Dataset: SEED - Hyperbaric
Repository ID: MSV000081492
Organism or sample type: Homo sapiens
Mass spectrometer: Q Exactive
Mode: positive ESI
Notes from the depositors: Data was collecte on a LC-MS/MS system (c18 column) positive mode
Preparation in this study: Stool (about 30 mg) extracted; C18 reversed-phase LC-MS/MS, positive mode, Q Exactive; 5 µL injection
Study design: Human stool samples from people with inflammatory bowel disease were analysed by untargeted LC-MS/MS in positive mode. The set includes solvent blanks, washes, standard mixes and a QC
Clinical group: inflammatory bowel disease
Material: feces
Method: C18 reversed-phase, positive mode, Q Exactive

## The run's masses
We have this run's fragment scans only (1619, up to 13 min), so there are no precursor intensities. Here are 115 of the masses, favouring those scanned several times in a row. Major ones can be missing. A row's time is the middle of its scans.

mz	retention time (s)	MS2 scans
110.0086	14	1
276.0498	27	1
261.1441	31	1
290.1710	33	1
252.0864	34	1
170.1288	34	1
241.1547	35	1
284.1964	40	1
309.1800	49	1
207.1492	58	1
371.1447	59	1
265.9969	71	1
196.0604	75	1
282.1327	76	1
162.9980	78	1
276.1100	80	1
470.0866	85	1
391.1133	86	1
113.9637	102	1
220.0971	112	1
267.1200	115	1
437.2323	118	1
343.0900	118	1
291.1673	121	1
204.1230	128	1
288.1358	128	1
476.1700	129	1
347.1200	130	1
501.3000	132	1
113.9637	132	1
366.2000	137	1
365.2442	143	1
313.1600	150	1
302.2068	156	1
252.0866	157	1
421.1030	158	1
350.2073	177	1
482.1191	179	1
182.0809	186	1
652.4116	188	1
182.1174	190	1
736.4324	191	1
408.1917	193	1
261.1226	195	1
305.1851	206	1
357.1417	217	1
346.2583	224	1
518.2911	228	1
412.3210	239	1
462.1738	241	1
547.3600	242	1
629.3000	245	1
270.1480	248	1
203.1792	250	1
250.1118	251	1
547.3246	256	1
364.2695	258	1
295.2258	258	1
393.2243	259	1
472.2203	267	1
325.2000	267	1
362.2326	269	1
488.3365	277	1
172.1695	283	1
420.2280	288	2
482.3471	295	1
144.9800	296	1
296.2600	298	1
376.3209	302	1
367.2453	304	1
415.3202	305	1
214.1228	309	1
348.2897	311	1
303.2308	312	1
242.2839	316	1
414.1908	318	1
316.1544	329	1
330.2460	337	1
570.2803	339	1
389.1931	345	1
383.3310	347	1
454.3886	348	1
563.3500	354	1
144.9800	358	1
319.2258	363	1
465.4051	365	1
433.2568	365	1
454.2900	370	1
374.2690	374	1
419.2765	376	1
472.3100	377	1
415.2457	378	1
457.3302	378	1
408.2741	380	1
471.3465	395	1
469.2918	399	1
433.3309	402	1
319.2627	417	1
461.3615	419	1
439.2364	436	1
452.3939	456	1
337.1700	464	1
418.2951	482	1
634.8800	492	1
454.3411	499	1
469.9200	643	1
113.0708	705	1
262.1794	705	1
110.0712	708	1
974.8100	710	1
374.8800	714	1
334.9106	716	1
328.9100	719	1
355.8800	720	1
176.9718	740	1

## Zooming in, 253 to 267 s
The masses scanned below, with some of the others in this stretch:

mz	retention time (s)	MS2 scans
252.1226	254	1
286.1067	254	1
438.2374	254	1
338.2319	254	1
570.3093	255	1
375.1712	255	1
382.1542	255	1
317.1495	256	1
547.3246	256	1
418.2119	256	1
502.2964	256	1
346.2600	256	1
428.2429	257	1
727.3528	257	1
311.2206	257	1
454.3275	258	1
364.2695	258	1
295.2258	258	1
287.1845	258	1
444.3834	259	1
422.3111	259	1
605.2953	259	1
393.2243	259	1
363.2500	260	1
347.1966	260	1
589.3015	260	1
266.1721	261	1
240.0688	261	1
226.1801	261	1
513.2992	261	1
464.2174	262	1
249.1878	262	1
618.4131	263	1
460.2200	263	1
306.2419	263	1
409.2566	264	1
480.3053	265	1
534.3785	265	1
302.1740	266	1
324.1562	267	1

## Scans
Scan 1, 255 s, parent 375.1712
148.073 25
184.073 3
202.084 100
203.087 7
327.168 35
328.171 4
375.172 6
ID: Neutral losses: CH4S to 327.168. Formula candidates: C18H28N2NaO3S+ 0.15.

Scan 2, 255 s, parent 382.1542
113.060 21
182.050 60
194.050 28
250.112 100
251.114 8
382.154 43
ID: Likely CSc1nc(NCC=C(C)C)c2ncn(C3OC(CO)C(O)C3O)c2n1 (C16H23N5O4S, [M+H]+). Likely class: Purine nucleosides.
Chance of each structure for C16H23N5O4S [M+H]+:
CSc1nc(NCC=C(C)C)c2ncn(C3OC(CO)C(O)C3O)c2n1, p=74%
not listed, p=26%
Annotated peaks:
382.154: C16H24N5O4S+ (precursor)
250.112: C11H16N5S+ (piece *n1cnc2c(NCC=C(C)C)nc(SC)nc21)
194.050: C7H8N5S+ loss of C9H16O4
182.050: C6H8N5S+
113.060: C6H9O2+

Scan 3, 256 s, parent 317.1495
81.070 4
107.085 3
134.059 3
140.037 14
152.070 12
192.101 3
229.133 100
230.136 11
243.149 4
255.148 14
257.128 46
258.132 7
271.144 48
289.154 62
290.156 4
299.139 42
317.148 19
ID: Ion C17H21N2O4+, likely [M+H]+ of C17H20N2O4; structure open. Likely class: Tetrapyrroles and derivatives.
Chance of each structure for C17H20N2O4 [M+H]+:
CCC1=C(C)C(=O)NC1=Cc1[nH]c(C=O)c(CCC(=O)O)c1C (in silico), p=11%
CCC1=C(C)C(=Cc2[nH]c(C=O)c(CCC(=O)O)c2C)NC1=O (in silico), p=5%
not listed, p=84%
Annotated peaks:
317.148: C17H21N2O4+ (precursor)
299.139: C17H19N2O3+ loss of H2O
289.154: C16H21N2O3+ loss of CO
271.144: C16H19N2O2+ loss of CH2O2
257.128: C15H17N2O2+ loss of C2H4O2
255.148: C16H19N2O+ loss of CH2O3
229.133: C14H17N2O+ loss of C3H4O3
152.070: C8H10NO2+ loss of C9H11NO2

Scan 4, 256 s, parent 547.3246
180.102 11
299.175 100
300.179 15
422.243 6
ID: Ion C32H43N4O4+, likely [M+H]+ of C32H42N4O4; structure open.
Annotated peaks:
422.243: C25H32N3O3+ loss of C7H11NO
299.175: C18H23N2O2+
180.102: C10H14NO2+

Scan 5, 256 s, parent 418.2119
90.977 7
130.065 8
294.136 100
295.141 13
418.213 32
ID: Low-mass fragments fit 130.065 C9H8N+. Formula candidates: C25H28N3O3+ 0.33.

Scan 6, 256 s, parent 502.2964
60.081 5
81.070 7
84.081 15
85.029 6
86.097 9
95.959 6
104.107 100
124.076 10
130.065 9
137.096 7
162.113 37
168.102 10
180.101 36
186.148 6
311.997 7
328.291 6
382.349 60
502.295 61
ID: Low-mass fragments fit 162.113 C7H16NO3+, 137.096 C9H13O+, 130.065 C9H8N+, 124.076 C7H10NO+, 104.107 C5H14NO+, 86.097 C5H12N+, 85.029 C4H5O2+, 84.081 C5H10N+, 81.070 C6H9+, 60.081 C3H10N+. Formula candidates: C29H44NO4S+ 0.15.

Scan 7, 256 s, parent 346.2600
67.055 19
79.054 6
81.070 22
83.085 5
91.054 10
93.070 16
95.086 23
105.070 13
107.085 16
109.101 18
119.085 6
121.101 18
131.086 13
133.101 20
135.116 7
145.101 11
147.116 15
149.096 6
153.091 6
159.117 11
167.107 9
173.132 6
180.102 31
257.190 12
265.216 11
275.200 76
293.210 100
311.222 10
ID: Ion formula C18H36NO5+; adduct and structure open.
Annotated peaks:
311.222: C18H31O4+ loss of H2O + NH3
293.210: C18H29O3+ loss of 2 H2O + NH3
275.200: C18H27O2+
265.216: C17H29O2+
257.190: C18H25O+
180.102: C10H14NO2+
173.132: C13H17+
167.107: C10H15O2+
159.117: C12H15+
153.091: C9H13O2+
149.096: C10H13O+
147.116: C11H15+
145.101: C11H13+
135.116: C10H15+
133.101: C10H13+
131.086: C10H11+
121.101: C9H13+
119.085: C9H11+
109.101: C8H13+
107.085: C8H11+
105.070: C8H9+
95.086: C7H11+
93.070: C7H9+
91.054: C7H7+
83.085: C6H11+
81.070: C6H9+
79.054: C6H7+
67.055: C5H7+

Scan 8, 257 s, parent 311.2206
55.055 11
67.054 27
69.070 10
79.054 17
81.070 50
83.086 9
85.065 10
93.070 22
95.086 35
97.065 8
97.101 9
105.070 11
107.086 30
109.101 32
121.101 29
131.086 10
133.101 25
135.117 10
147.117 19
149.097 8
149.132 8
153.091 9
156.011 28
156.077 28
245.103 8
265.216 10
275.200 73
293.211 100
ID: Ion formula C18H31O4+; adduct and structure open. Likely class: Fatty Acyls.
Annotated peaks:
293.211: C18H29O3+ loss of H2O
275.200: C18H27O2+ loss of 2 H2O
265.216: C17H29O2+ loss of CH2O2
153.091: C9H13O2+ loss of C9H18O2
149.132: C11H17+ loss of C7H14O4
149.097: C10H13O+ loss of C8H18O3
147.117: C11H15+ loss of C7H16O4
135.117: C10H15+ loss of C8H16O4
133.101: C10H13+ loss of C8H18O4
131.086: C10H11+
121.101: C9H13+ loss of C9H18O4
109.101: C8H13+
107.086: C8H11+
105.070: C8H9+
97.101: C7H13+
97.065: C6H9O+
95.086: C7H11+
93.070: C7H9+
85.065: C5H9O+
83.086: C6H11+
81.070: C6H9+
79.054: C6H7+
69.070: C5H9+
67.054: C5H7+
55.055: C4H7+

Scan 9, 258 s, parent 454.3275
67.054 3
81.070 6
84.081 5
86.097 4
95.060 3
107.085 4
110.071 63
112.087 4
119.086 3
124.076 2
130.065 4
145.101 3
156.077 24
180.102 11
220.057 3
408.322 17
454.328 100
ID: Ion C24H44N3O5+, likely [M+H]+ of C24H43N3O5; structure open.
Annotated peaks:
454.328: C24H44N3O5+ (precursor)
408.322: C23H42N3O3+ loss of CH2O2
180.102: C10H14NO2+
156.077: C6H10N3O2+
145.101: C11H13+
130.065: C9H8N+
119.086: C9H11+
112.087: C5H10N3+
110.071: C5H8N3+
107.085: C8H11+
95.060: C5H7N2+
86.097: C5H12N+
84.081: C5H10N+
81.070: C6H9+
67.054: C5H7+

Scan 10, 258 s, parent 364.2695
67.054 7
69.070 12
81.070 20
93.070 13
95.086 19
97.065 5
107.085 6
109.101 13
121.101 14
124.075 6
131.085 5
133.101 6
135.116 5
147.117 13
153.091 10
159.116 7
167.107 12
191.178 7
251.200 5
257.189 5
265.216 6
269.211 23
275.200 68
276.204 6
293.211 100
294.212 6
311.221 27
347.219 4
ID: Ion C18H38NO6+, likely [M+NH4]+ of C18H34O6; structure open.
Annotated peaks:
311.221: C18H31O4+ loss of 2 H2O + NH3
293.211: C18H29O3+
275.200: C18H27O2+
269.211: C16H29O3+
265.216: C17H29O2+
251.200: C16H27O2+
167.107: C10H15O2+
159.116: C12H15+
153.091: C9H13O2+
147.117: C11H15+
135.116: C10H15+
133.101: C10H13+
131.085: C10H11+
121.101: C9H13+
109.101: C8H13+
107.085: C8H11+
97.065: C6H9O+
95.086: C7H11+
93.070: C7H9+
81.070: C6H9+
69.070: C5H9+
67.054: C5H7+

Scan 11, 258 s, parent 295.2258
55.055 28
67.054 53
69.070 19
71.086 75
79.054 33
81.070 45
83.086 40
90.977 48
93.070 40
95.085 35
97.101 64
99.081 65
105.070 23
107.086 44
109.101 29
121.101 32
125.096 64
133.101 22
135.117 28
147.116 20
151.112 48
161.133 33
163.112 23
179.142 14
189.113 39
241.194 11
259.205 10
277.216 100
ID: Ion formula C18H31O3+; adduct and structure open. Likely class: Fatty Acyls.
Annotated peaks:
277.216: C18H29O2+ loss of H2O
259.205: C18H27O+ loss of 2 H2O
241.194: C18H25+ loss of 3 H2O
179.142: C12H19O+ loss of C6H12O2
163.112: C11H15O+ loss of C7H16O2
161.133: C12H17+ loss of C6H14O3
151.112: C10H15O+ loss of C8H16O2
147.116: C11H15+ loss of C7H16O3
135.117: C10H15+ loss of C8H16O3
133.101: C10H13+ loss of C8H18O3
125.096: C8H13O+ loss of C10H18O2
121.101: C9H13+ loss of C9H18O3
109.101: C8H13+ loss of C10H18O3
107.086: C8H11+ loss of C10H20O3
105.070: C8H9+ loss of C10H22O3
99.081: C6H11O+ loss of C12H20O2
97.101: C7H13+ loss of C11H18O3
95.085: C7H11+
93.070: C7H9+
83.086: C6H11+
81.070: C6H9+
79.054: C6H7+
71.086: C5H11+
69.070: C5H9+
67.054: C5H7+
55.055: C4H7+

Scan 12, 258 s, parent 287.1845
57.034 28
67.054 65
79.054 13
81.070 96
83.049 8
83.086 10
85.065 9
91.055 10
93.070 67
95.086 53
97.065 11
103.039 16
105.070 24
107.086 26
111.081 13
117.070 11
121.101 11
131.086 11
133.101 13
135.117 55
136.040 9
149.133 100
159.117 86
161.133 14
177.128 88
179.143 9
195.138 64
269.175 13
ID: Ion formula C15H27O5+; adduct and structure open.
Annotated peaks:
269.175: C15H25O4+ loss of H2O
195.138: C12H19O2+ loss of C3H8O3
179.143: C12H19O+ loss of C3H8O4
177.128: C12H17O+
161.133: C12H17+
159.117: C12H15+
149.133: C11H17+ loss of C4H10O5
135.117: C10H15+ loss of C5H12O5
133.101: C10H13+
131.086: C10H11+
121.101: C9H13+ loss of C6H14O5
117.070: C9H9+
111.081: C7H11O+ loss of C8H16O4
107.086: C8H11+ loss of C7H16O5
105.070: C8H9+
103.039: C4H7O3+ loss of C11H20O2
97.065: C6H9O+ loss of C9H18O4
95.086: C7H11+ loss of C8H16O5
93.070: C7H9+ loss of C8H18O5
91.055: C7H7+
85.065: C5H9O+
83.086: C6H11+
83.049: C5H7O+
81.070: C6H9+
79.054: C6H7+
67.054: C5H7+
57.034: C3H5O+

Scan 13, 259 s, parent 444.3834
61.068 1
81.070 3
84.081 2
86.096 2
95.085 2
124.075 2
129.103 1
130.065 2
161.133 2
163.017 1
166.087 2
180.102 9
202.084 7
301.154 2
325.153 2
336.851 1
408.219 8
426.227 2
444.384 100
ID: Low-mass fragments fit 166.087 C9H12NO2+, 161.133 C12H17+, 130.065 C9H8N+, 129.103 C6H13N2O+, 95.085 C7H11+, 86.096 C5H12N+, 84.081 C5H10N+, 81.070 C6H9+.

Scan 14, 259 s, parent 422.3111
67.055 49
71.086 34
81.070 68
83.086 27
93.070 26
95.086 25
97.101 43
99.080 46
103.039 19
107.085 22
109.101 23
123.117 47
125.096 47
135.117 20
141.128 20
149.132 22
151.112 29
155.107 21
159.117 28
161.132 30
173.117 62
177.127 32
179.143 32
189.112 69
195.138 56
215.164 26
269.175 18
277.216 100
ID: Likely the lipid MG 18:1;O3 (C21H40O7, [M+NH4]+).
Annotated peaks:
277.216: C18H29O2+
215.164: C12H23O3+
195.138: C12H19O2+
189.112: C9H17O4+
179.143: C12H19O+
177.127: C12H17O+
173.117: C9H17O3+
161.132: C12H17+
159.117: C12H15+
155.107: C9H15O2+
151.112: C10H15O+
149.132: C11H17+
141.128: C9H17O+
135.117: C10H15+
125.096: C8H13O+
123.117: C9H15+
109.101: C8H13+
107.085: C8H11+
103.039: C4H7O3+
99.080: C6H11O+
97.101: C7H13+
95.086: C7H11+
93.070: C7H9+
83.086: C6H11+
81.070: C6H9+
71.086: C5H11+
67.055: C5H7+

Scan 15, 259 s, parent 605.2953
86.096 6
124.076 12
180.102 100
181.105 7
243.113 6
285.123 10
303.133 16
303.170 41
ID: Ion formula C33H41N4O7+; adduct and structure open. Likely class: Tetrapyrroles and derivatives.
Annotated peaks:
303.170: C17H23N2O3+
303.133: C16H19N2O4+
285.123: C16H17N2O3+
243.113: C14H15N2O2+
180.102: C10H14NO2+
124.076: C7H10NO+
86.096: C5H12N+

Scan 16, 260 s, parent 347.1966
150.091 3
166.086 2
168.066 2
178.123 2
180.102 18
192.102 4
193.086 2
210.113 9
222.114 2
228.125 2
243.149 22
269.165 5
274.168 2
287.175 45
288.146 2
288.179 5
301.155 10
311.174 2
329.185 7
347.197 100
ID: Ion C19H27N2O4+, likely [M+H]+ of C19H26N2O4; structure open.
Annotated peaks:
347.197: C19H27N2O4+ (precursor)
329.185: C19H25N2O3+ loss of H2O
311.174: C19H23N2O2+ loss of 2 H2O
301.155: C17H21N2O3+ loss of C2H6O
287.175: C17H23N2O2+ loss of C2H4O2
269.165: C17H21N2O+ loss of C2H6O3
243.149: C15H19N2O+ loss of C4H8O3
210.113: C11H16NO3+ loss of C8H11NO
193.086: C11H13O3+ loss of C8H14N2O
192.102: C11H14NO2+ loss of C8H13NO2
180.102: C10H14NO2+ loss of C9H13NO2
178.123: C11H16NO+ loss of C8H11NO3
168.066: C8H10NO3+ loss of C11H17NO
166.086: C9H12NO2+ loss of C10H15NO2
150.091: C9H12NO+ loss of C10H15NO3

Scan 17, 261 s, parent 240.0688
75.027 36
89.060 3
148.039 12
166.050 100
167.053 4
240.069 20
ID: Ion C11H14NO3S+, likely [M+H]+ of C11H13NO3S; structure open.
Chance of each structure for C11H13NO3S [M+H]+:
3-[5-(2-methylsulfanylethoxy)-2-pyridinyl]prop-2-enoic acid, CSCCOc1ccc(C=CC(=O)O)nc1, p=22%
CSCCOc1ccc2c(c1)OCC2=NO, p=7%
CC1CSC(C(=O)O)(c2ccccc2O)N1, p=6%
not listed, p=65%
Annotated peaks:
240.069: C11H14NO3S+ (precursor)
166.050: C8H8NO3+ loss of C3H6S
148.039: C8H6NO2+ loss of C3H8OS
75.027: C3H7S+ loss of C8H7NO3

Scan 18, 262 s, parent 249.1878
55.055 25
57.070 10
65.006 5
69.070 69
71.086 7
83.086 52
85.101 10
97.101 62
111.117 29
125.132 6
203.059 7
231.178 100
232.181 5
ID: Ion C13H29O2S+, likely [M+H]+ of C13H28O2S; structure open. Likely class: Fatty Acyls.
Annotated peaks:
231.178: C13H27OS+ loss of H2O
125.132: C9H17+
111.117: C8H15+
97.101: C7H13+
85.101: C6H13+ loss of C7H16O2S
83.086: C6H11+
71.086: C5H11+ loss of C8H18O2S
69.070: C5H9+
65.006: CH5OS+ loss of C12H24O
57.070: C4H9+ loss of C9H20O2S
55.055: C4H7+

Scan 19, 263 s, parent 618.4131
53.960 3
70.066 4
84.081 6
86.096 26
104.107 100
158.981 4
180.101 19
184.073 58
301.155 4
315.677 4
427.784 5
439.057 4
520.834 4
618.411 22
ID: phosphatidylcholine; PC 24:2; C32H60NO8P; [M+H]+.
Annotated peaks:
618.411: C32H61NO8P+ (precursor)
184.073: C5H15NO4P+
180.101: C10H14NO2+
104.107: C5H14NO+
86.096: C5H12N+
84.081: C5H10N+

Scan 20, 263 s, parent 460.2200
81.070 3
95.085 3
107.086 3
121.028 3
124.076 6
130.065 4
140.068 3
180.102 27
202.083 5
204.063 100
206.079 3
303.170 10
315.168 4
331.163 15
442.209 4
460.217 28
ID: Ion C25H31N3NaO4+, likely [M+Na]+ of C25H31N3O4; structure open.
Annotated peaks:
460.217: C25H31N3NaO4+ (precursor)
331.163: C16H24N2NaO4+ loss of C9H7N
303.170: C17H23N2O3+ loss of C8H8NNaO
204.063: C9H11NNaO3+
180.102: C10H14NO2+
130.065: C9H8N+
124.076: C7H10NO+

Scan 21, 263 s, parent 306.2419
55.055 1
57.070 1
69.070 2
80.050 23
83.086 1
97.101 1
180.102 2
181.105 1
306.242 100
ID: Ion formula C19H32NO2+; adduct and structure open.
Annotated peaks:
306.242: C19H32NO2+ (precursor)
180.102: C10H14NO2+ loss of C9H18
83.086: C6H11+
80.050: C5H6N+
69.070: C5H9+

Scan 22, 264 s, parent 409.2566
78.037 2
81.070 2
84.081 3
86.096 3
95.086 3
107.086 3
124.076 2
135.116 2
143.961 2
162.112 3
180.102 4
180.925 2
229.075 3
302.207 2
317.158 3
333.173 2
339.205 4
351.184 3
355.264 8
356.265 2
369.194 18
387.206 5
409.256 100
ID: Low-mass fragments fit 162.112 C7H16NO3+, 124.076 C7H10NO+, 107.086 C8H11+, 95.086 C7H11+, 86.096 C5H12N+, 84.081 C5H10N+, 81.070 C6H9+.

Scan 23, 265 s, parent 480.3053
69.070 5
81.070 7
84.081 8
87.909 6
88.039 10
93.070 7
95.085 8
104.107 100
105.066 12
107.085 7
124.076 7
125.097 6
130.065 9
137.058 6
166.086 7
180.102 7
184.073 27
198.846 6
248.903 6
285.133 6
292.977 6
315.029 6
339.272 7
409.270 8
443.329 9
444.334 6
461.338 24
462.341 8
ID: Low-mass fragments fit 130.065 C9H8N+, 125.097 C8H13O+, 124.076 C7H10NO+, 107.085 C8H11+, 105.066 C3H9N2O2+, 104.107 C5H14NO+, 95.085 C7H11+, 93.070 C7H9+, 88.039 C3H6NO2+, 84.081 C5H10N+, 81.070 C6H9+, 69.070 C5H9+.

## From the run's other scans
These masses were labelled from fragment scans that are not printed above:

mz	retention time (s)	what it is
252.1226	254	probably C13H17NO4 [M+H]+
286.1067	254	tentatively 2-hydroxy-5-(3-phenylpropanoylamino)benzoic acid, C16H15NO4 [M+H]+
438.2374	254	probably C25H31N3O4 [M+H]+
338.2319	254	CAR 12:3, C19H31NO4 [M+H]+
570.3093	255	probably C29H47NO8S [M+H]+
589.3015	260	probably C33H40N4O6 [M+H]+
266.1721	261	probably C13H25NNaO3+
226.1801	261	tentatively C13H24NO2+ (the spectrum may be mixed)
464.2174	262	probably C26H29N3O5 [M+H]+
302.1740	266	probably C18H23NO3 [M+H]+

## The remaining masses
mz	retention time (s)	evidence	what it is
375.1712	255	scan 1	unassigned
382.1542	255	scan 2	likely CSc1nc(NCC=C(C)C)c2ncn(C3OC(CO)C(O)C3O)c2n1, C16H23N5O4S [M+H]+
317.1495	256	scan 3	probably C17H20N2O4 [M+H]+
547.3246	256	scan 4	probably C32H42N4O4 [M+H]+
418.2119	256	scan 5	unassigned
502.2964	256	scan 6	unassigned
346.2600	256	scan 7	C18H36NO5+
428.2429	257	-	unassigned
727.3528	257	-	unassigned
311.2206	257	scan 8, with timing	probably [M+H-2H2O]+ of the molecule that gives 364.2695 (C18H34O6)
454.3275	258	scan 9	probably C24H43N3O5 [M+H]+
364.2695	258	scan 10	probably C18H34O6 [M+NH4]+
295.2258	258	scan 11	C18H31O3+
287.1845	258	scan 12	C15H27O5+
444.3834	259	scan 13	unassigned
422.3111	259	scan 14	likely MG 18:1;O3, C21H40O7 [M+NH4]+
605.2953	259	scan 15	C33H41N4O7+
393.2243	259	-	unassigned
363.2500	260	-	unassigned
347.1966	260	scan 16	probably C19H26N2O4 [M+H]+
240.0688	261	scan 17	probably C11H13NO3S [M+H]+
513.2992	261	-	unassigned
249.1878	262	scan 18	probably C13H28O2S [M+H]+
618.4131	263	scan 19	PC 24:2, C32H60NO8P [M+H]+
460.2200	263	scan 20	probably C25H31N3O4 [M+Na]+
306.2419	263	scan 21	C19H32NO2+
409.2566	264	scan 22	unassigned
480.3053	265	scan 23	unassigned
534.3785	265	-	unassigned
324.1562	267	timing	probably [M+Na]+ of the molecule that gives 302.1740 (C18H23NO3)

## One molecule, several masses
- At 258 s, 2 masses probably come from one molecule, C18H34O6: 364.2695 [M+NH4]+ and 311.2206 [M+H-2H2O]+.
- At 266 s, 2 masses probably come from one molecule, C18H23NO3: 302.1740 [M+H]+ and 324.1562 [M+Na]+.